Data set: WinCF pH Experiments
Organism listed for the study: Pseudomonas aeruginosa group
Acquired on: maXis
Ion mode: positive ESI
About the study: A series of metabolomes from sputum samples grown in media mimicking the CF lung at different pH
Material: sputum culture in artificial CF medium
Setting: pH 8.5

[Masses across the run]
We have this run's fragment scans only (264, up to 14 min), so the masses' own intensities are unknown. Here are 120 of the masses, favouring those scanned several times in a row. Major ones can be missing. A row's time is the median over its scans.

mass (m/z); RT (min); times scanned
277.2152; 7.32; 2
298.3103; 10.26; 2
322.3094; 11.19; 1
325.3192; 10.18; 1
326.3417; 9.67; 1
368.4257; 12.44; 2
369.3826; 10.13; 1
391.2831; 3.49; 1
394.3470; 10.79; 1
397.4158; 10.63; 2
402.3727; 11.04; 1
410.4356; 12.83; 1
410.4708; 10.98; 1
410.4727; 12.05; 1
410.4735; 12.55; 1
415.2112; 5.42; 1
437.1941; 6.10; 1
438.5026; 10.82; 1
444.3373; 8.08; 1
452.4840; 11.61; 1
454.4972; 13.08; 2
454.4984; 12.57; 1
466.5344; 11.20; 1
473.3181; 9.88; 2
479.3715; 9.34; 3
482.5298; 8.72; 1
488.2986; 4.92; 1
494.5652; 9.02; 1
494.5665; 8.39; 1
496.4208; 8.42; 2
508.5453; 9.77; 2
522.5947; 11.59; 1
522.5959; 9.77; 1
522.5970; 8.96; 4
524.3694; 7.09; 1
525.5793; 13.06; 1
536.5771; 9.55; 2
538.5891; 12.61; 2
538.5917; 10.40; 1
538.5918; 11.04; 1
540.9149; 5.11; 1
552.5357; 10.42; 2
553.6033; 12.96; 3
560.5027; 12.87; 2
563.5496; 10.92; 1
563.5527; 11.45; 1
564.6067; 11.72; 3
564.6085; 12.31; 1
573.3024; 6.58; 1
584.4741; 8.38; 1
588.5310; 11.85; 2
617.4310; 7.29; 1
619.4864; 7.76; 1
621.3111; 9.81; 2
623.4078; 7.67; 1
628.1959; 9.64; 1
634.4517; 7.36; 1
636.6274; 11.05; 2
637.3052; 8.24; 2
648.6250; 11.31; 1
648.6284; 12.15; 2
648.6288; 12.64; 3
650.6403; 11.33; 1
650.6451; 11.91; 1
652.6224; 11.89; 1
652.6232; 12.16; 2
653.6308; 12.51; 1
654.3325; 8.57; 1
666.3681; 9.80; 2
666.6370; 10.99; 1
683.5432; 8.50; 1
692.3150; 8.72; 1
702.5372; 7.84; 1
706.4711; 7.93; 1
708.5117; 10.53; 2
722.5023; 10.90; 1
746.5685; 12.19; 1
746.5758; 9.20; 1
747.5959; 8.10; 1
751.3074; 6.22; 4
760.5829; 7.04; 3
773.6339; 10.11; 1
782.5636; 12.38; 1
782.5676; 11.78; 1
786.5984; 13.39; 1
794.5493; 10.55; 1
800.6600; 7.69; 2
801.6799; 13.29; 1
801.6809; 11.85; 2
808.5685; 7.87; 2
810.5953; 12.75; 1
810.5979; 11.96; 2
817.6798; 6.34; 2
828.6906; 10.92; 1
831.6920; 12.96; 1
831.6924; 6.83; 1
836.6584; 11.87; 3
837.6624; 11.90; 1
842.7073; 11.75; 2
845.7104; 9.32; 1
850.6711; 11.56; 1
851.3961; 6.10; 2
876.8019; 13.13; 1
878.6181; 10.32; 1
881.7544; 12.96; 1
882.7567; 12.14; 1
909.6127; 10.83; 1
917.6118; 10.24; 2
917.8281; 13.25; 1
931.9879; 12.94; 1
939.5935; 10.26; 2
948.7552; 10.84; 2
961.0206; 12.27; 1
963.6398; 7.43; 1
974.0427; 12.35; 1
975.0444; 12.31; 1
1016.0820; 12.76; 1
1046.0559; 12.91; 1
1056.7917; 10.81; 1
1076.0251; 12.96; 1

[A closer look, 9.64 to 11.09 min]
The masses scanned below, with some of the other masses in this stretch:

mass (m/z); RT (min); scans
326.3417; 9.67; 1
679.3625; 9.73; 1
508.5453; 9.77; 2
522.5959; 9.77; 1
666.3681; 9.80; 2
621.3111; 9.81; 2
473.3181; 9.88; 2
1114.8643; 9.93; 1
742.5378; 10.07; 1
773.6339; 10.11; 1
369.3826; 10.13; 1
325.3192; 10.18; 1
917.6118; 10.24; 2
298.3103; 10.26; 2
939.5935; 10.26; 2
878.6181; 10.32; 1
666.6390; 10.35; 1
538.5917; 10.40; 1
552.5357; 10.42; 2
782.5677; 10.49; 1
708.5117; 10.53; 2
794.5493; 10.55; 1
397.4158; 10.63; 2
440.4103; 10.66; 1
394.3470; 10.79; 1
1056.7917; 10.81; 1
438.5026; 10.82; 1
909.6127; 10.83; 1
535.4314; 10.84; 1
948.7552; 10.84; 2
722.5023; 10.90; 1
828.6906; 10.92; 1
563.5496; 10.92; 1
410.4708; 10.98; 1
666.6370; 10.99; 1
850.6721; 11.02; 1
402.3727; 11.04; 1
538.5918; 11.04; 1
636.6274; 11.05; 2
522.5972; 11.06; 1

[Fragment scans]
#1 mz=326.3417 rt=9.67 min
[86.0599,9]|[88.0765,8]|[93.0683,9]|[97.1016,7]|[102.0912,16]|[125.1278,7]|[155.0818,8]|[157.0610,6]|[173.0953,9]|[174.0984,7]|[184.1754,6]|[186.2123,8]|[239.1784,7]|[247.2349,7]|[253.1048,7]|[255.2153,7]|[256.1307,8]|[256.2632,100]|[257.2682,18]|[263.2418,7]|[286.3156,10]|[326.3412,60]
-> [M+H]+ of C21H43NO; a weak lead is amylamine-C16:0, CCCCCCCCCCCCCCCC(=O)NCCCCC or something close to it. (p = 0.57).
Ranked candidates for C21H43NO [M+H]+: amylamine-C16:0, CCCCCCCCCCCCCCCC(=O)NCCCCC (0.10) | something else (0.90)
Fragment ions: 86.0599: C4H8NO+ | 88.0765: C4H10NO+ | 97.1016: C7H13+ | 102.0912: C5H12NO+ | 256.2632: C16H34NO+ (C5H10 lost) | 326.3412: C21H44NO+ (precursor)

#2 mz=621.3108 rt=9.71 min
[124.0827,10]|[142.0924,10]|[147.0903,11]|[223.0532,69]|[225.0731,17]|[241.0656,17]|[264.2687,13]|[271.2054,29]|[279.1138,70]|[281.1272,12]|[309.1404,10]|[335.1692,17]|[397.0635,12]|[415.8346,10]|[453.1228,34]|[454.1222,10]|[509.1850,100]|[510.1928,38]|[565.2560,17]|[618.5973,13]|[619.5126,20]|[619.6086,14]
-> Likely formula C33H50O7P2 ([M+H]+, ion C33H51O7P2+). A better scan would help confirm this. (p = 0.90).
Ranked candidates for C33H50O7P2 [M+H]+: CC(C)(C)c1ccc(OP2OCC3(CO2)COP(=O)(Oc2ccc(C(C)(C)C)cc2C(C)(C)C)OC3)c(C(C)(C)C)c1 (0.12) | something else (0.88)
Fragment ions: 271.2054: C19H27O+ | 279.1138: C15H20O3P+ | 453.1228: C21H27O7P2+ | 509.1850: C25H35O7P2+ | 510.1928: C25H36O7P2+•

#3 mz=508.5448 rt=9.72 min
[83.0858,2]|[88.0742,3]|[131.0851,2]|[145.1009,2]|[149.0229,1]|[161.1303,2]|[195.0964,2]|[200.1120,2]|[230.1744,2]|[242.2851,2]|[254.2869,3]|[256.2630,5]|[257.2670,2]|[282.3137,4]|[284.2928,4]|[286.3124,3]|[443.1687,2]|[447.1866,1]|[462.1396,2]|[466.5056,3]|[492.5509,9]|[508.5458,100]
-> Tentative composition C34H70NO+.

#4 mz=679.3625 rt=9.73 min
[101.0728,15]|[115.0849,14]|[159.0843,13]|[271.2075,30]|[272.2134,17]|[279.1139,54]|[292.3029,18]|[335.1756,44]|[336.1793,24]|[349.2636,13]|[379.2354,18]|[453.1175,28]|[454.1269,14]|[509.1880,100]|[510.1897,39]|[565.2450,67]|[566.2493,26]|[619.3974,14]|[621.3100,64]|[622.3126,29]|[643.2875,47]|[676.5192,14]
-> No confident match or formula.

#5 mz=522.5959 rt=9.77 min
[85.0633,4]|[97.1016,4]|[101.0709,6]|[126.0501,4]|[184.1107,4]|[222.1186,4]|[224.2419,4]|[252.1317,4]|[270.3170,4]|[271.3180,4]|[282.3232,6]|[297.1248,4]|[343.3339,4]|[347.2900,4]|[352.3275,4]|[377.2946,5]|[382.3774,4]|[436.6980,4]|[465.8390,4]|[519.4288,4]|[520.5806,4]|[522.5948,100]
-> The ion is C36H76N+. A better scan would help confirm this.

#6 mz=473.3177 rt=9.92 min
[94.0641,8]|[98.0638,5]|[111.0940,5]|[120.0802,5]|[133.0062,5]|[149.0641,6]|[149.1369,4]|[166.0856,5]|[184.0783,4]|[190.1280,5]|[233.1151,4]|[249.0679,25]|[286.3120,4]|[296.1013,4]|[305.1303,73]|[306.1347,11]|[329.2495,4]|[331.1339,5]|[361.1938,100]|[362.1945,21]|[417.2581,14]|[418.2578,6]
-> Likely formula C29H45O3P ([M+H]+, ion C29H46O3P+). (p = 0.88). Likely class: Benzene and substituted derivatives. A better scan would help confirm this.
Ranked candidates for C29H45O3P [M+H]+: CC(C)(C)c1ccc(OP(C)(=O)Oc2ccc(C(C)(C)C)cc2C(C)(C)C)c(C(C)(C)C)c1 (0.22) | bis(2,4-ditert-butylphenyl) methyl phosphite, COP(Oc1ccc(C(C)(C)C)cc1C(C)(C)C)Oc1ccc(C(C)(C)C)cc1C(C)(C)C (0.12) | Cc1cc(C(C)(C)C)c(OP(O)Oc2ccc(C(C)(C)C)cc2C(C)(C)C)c(C(C)(C)C)c1 (0.10) | something else (0.56)
Fragment ions: 305.1303: C17H22O3P+ | 361.1938: C21H30O3P+

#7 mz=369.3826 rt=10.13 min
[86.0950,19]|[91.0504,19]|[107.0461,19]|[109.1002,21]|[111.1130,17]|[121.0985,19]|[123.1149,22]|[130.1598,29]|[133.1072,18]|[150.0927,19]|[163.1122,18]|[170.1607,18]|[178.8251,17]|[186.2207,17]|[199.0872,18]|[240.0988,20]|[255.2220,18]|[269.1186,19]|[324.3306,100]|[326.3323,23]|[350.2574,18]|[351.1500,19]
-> By mass alone: 163.1122 C11H15O+, 130.1598 C8H20N+.

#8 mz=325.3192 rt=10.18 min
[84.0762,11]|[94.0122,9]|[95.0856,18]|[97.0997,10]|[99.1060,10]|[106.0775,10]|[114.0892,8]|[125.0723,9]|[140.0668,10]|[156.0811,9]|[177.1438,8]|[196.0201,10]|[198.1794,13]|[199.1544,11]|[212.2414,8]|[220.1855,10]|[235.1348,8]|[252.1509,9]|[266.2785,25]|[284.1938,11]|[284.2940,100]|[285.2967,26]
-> By mass alone: 95.0856 C7H11+.

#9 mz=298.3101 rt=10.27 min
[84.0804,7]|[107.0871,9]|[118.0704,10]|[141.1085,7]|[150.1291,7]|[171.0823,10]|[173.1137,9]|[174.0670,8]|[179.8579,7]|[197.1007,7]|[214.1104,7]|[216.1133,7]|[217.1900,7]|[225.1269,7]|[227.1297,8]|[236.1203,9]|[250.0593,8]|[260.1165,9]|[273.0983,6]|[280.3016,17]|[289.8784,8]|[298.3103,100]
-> The ion is C19H40NO+.

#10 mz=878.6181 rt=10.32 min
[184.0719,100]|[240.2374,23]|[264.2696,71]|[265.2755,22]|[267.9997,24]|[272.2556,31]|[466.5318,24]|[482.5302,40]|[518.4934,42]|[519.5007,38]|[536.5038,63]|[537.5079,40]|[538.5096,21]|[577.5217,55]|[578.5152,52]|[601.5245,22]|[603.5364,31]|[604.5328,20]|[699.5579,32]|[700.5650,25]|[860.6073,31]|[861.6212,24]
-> Losses from the precursor: H2O to 860.6073.

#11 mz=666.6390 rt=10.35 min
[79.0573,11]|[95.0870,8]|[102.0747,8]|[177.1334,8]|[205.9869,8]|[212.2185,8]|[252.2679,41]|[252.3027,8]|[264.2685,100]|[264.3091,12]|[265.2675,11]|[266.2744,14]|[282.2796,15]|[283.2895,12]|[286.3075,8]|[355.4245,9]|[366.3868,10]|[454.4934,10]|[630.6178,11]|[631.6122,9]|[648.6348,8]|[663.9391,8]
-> Probably Cer 42:1;O3, C42H83NO4, as [M+H]+. (p = 0.74).
Fragment ions: 252.2679: C17H34N+ | 264.2685: C18H34N+ | 282.2796: C18H36NO+ | 630.6178: C42H80NO2+ (2 H2O lost)

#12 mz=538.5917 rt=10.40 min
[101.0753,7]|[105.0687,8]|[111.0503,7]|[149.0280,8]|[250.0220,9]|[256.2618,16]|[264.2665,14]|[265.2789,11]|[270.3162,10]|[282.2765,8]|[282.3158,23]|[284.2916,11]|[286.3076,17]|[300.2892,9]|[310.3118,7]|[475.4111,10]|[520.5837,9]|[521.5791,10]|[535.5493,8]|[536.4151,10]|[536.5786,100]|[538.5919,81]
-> Tentative composition C36H76NO+.

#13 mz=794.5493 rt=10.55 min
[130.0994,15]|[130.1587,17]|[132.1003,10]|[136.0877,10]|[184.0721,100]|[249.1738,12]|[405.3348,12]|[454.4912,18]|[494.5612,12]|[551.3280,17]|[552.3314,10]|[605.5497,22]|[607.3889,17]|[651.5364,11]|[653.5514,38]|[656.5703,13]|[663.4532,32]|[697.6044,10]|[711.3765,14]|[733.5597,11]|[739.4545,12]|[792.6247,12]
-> By mass alone: 130.1587 C8H20N+.

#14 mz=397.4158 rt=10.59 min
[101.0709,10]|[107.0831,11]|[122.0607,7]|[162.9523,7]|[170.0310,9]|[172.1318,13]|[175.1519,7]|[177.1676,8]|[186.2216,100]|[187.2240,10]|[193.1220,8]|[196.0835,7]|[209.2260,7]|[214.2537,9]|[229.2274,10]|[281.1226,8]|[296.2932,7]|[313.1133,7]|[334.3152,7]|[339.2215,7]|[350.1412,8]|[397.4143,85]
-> Tentative composition C25H53N2O+. (p = 0.60).
Ranked candidates for C25H52N2O [M+H]+: 1,3-didodecylurea, CCCCCCCCCCCCNC(=O)NCCCCCCCCCCCC (0.13) | something else (0.87)
Fragment ions: 101.0709: C4H9N2O+ | 186.2216: C12H28N+ | 209.2260: C15H29+ | 214.2537: C14H32N+ | 229.2274: C13H29N2O+ | 296.2932: C19H38NO+ | 397.4143: C25H53N2O+ (precursor)

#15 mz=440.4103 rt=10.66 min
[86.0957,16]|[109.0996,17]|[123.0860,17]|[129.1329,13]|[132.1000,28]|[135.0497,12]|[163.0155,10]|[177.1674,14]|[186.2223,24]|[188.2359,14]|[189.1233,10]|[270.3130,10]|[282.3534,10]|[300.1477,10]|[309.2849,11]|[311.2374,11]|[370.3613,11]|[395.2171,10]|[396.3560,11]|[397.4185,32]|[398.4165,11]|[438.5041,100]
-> Tentative composition C27H54NO3+. Much of the strong signal is not assigned to this ion.

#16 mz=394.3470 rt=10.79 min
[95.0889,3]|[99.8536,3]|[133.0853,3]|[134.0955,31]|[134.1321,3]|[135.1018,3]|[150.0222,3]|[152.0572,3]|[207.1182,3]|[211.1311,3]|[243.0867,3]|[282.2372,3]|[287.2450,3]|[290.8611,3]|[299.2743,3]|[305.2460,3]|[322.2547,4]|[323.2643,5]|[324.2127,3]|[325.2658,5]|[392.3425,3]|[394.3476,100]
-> [M+H]+ of C28H43N, probably DODPA, CC(C)(C)CC(C)(C)c1ccc(Nc2ccc(C(C)(C)CC(C)(C)C)cc2)cc1. (p = 0.80). Likely class: Benzene and substituted derivatives.
Ranked candidates for C28H43N [M+H]+: DODPA, CC(C)(C)CC(C)(C)c1ccc(Nc2ccc(C(C)(C)CC(C)(C)C)cc2)cc1 (0.80) | something else (0.20)
Fragment ions: 134.0955: C9H12N+ | 299.2743: C22H35+ (C6H9N lost) | 322.2547: C23H32N+ (C5H12 lost) | 394.3476: C28H44N+ (precursor)

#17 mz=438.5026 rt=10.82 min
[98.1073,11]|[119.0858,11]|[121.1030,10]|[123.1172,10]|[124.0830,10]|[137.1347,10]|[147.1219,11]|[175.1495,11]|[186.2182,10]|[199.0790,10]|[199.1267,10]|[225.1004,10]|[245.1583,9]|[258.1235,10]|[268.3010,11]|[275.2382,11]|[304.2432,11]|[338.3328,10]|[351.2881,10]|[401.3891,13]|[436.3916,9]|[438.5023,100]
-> Tentative composition C30H64N+. A better scan would help confirm this.

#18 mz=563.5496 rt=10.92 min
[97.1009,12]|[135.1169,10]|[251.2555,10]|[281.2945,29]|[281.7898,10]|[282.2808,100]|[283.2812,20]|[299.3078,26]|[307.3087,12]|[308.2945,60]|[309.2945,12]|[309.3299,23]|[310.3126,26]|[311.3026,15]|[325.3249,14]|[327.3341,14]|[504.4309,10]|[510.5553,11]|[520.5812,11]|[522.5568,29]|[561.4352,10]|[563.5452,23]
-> The ion is C36H71N2O2+. A better scan would help confirm this.

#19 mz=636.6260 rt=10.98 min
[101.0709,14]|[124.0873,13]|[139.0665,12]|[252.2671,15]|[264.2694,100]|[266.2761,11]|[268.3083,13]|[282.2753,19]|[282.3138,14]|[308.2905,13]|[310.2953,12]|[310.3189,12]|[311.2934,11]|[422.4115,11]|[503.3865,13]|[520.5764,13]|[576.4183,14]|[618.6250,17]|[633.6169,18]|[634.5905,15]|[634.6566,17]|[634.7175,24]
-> Tentatively the lipid Cer 41:1;O2 (C41H81NO3, [M+H]+).

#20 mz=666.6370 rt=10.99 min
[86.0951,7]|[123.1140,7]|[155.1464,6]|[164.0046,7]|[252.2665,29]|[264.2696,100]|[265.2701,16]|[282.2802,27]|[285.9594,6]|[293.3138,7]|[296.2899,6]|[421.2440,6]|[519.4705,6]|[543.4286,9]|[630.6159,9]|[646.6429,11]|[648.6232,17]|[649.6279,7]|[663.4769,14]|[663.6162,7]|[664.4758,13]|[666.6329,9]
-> Probably Cer 42:1;O3, C42H83NO4, as [M+H]+. (p = 0.74).
Fragment ions: 264.2696: C18H34N+ | 282.2802: C18H36NO+ | 630.6159: C42H80NO2+ (2 H2O lost) | 666.6329: C42H84NO4+ (precursor)

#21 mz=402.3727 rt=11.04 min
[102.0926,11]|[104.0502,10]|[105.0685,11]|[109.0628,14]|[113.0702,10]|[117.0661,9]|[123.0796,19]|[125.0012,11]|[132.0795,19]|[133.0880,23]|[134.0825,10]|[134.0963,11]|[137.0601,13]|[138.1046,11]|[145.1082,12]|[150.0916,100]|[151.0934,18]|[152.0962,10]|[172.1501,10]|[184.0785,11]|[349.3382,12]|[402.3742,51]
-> Tentative composition C27H48NO+. A better scan would help confirm this. (p = 0.79).
Fragment ions: 104.0502: C7H6N+ | 123.0796: C8H11O+ | 134.0963: C9H12N+ | 150.0916: C9H12NO+ | 402.3742: C27H48NO+ (precursor)

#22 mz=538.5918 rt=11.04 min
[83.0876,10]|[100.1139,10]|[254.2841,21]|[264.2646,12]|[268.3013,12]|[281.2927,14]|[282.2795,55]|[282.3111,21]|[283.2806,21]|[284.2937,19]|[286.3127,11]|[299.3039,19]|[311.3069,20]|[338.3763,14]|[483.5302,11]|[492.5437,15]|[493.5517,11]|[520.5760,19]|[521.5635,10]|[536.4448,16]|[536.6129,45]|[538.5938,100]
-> Tentative composition C36H76NO+.

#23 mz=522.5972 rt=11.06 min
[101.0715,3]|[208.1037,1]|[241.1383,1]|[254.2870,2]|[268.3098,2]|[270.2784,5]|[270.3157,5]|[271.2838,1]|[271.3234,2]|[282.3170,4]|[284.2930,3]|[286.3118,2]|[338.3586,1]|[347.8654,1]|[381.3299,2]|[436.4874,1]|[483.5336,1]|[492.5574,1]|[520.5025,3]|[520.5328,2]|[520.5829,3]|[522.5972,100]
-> The ion is C36H76N+.

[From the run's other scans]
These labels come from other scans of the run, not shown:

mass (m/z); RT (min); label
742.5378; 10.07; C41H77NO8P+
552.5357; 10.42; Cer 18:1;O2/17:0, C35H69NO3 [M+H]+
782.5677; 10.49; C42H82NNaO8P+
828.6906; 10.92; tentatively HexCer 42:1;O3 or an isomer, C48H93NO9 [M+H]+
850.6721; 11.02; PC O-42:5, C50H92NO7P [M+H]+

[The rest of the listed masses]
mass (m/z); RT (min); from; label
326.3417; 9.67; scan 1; tentatively amylamine-C16:0 or an isomer, C21H43NO [M+H]+, usually a lab contaminant
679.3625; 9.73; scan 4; unassigned
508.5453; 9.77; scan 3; tentatively C34H70NO+
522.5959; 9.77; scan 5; probably C36H76N+
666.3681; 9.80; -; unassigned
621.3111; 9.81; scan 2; probably C33H50O7P2 [M+H]+
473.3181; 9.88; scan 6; probably C29H45O3P [M+H]+
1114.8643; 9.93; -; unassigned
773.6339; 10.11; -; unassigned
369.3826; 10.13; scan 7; unassigned
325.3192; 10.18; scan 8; unassigned
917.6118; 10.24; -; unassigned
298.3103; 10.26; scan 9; probably C19H40NO+
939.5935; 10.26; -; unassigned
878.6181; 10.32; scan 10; unassigned
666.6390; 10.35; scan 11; likely Cer 42:1;O3, C42H83NO4 [M+H]+
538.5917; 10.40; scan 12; tentatively C36H76NO+
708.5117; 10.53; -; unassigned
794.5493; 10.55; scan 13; unassigned
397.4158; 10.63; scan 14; tentatively C25H53N2O+
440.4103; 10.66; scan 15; tentatively C27H54NO3+ (the spectrum may be mixed)
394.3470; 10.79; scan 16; likely DODPA, C28H43N [M+H]+, usually a lab contaminant
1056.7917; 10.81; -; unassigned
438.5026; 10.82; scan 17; tentatively C30H64N+
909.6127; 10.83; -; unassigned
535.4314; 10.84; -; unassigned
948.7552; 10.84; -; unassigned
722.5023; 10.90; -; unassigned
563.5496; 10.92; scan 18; probably C36H71N2O2+
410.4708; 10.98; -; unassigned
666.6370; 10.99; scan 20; likely Cer 42:1;O3, C42H83NO4 [M+H]+
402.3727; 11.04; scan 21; tentatively C27H48NO+
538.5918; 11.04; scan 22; tentatively C36H76NO+
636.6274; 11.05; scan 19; tentatively Cer 41:1;O2, C41H81NO3 [M+H]+
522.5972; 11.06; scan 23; probably C36H76N+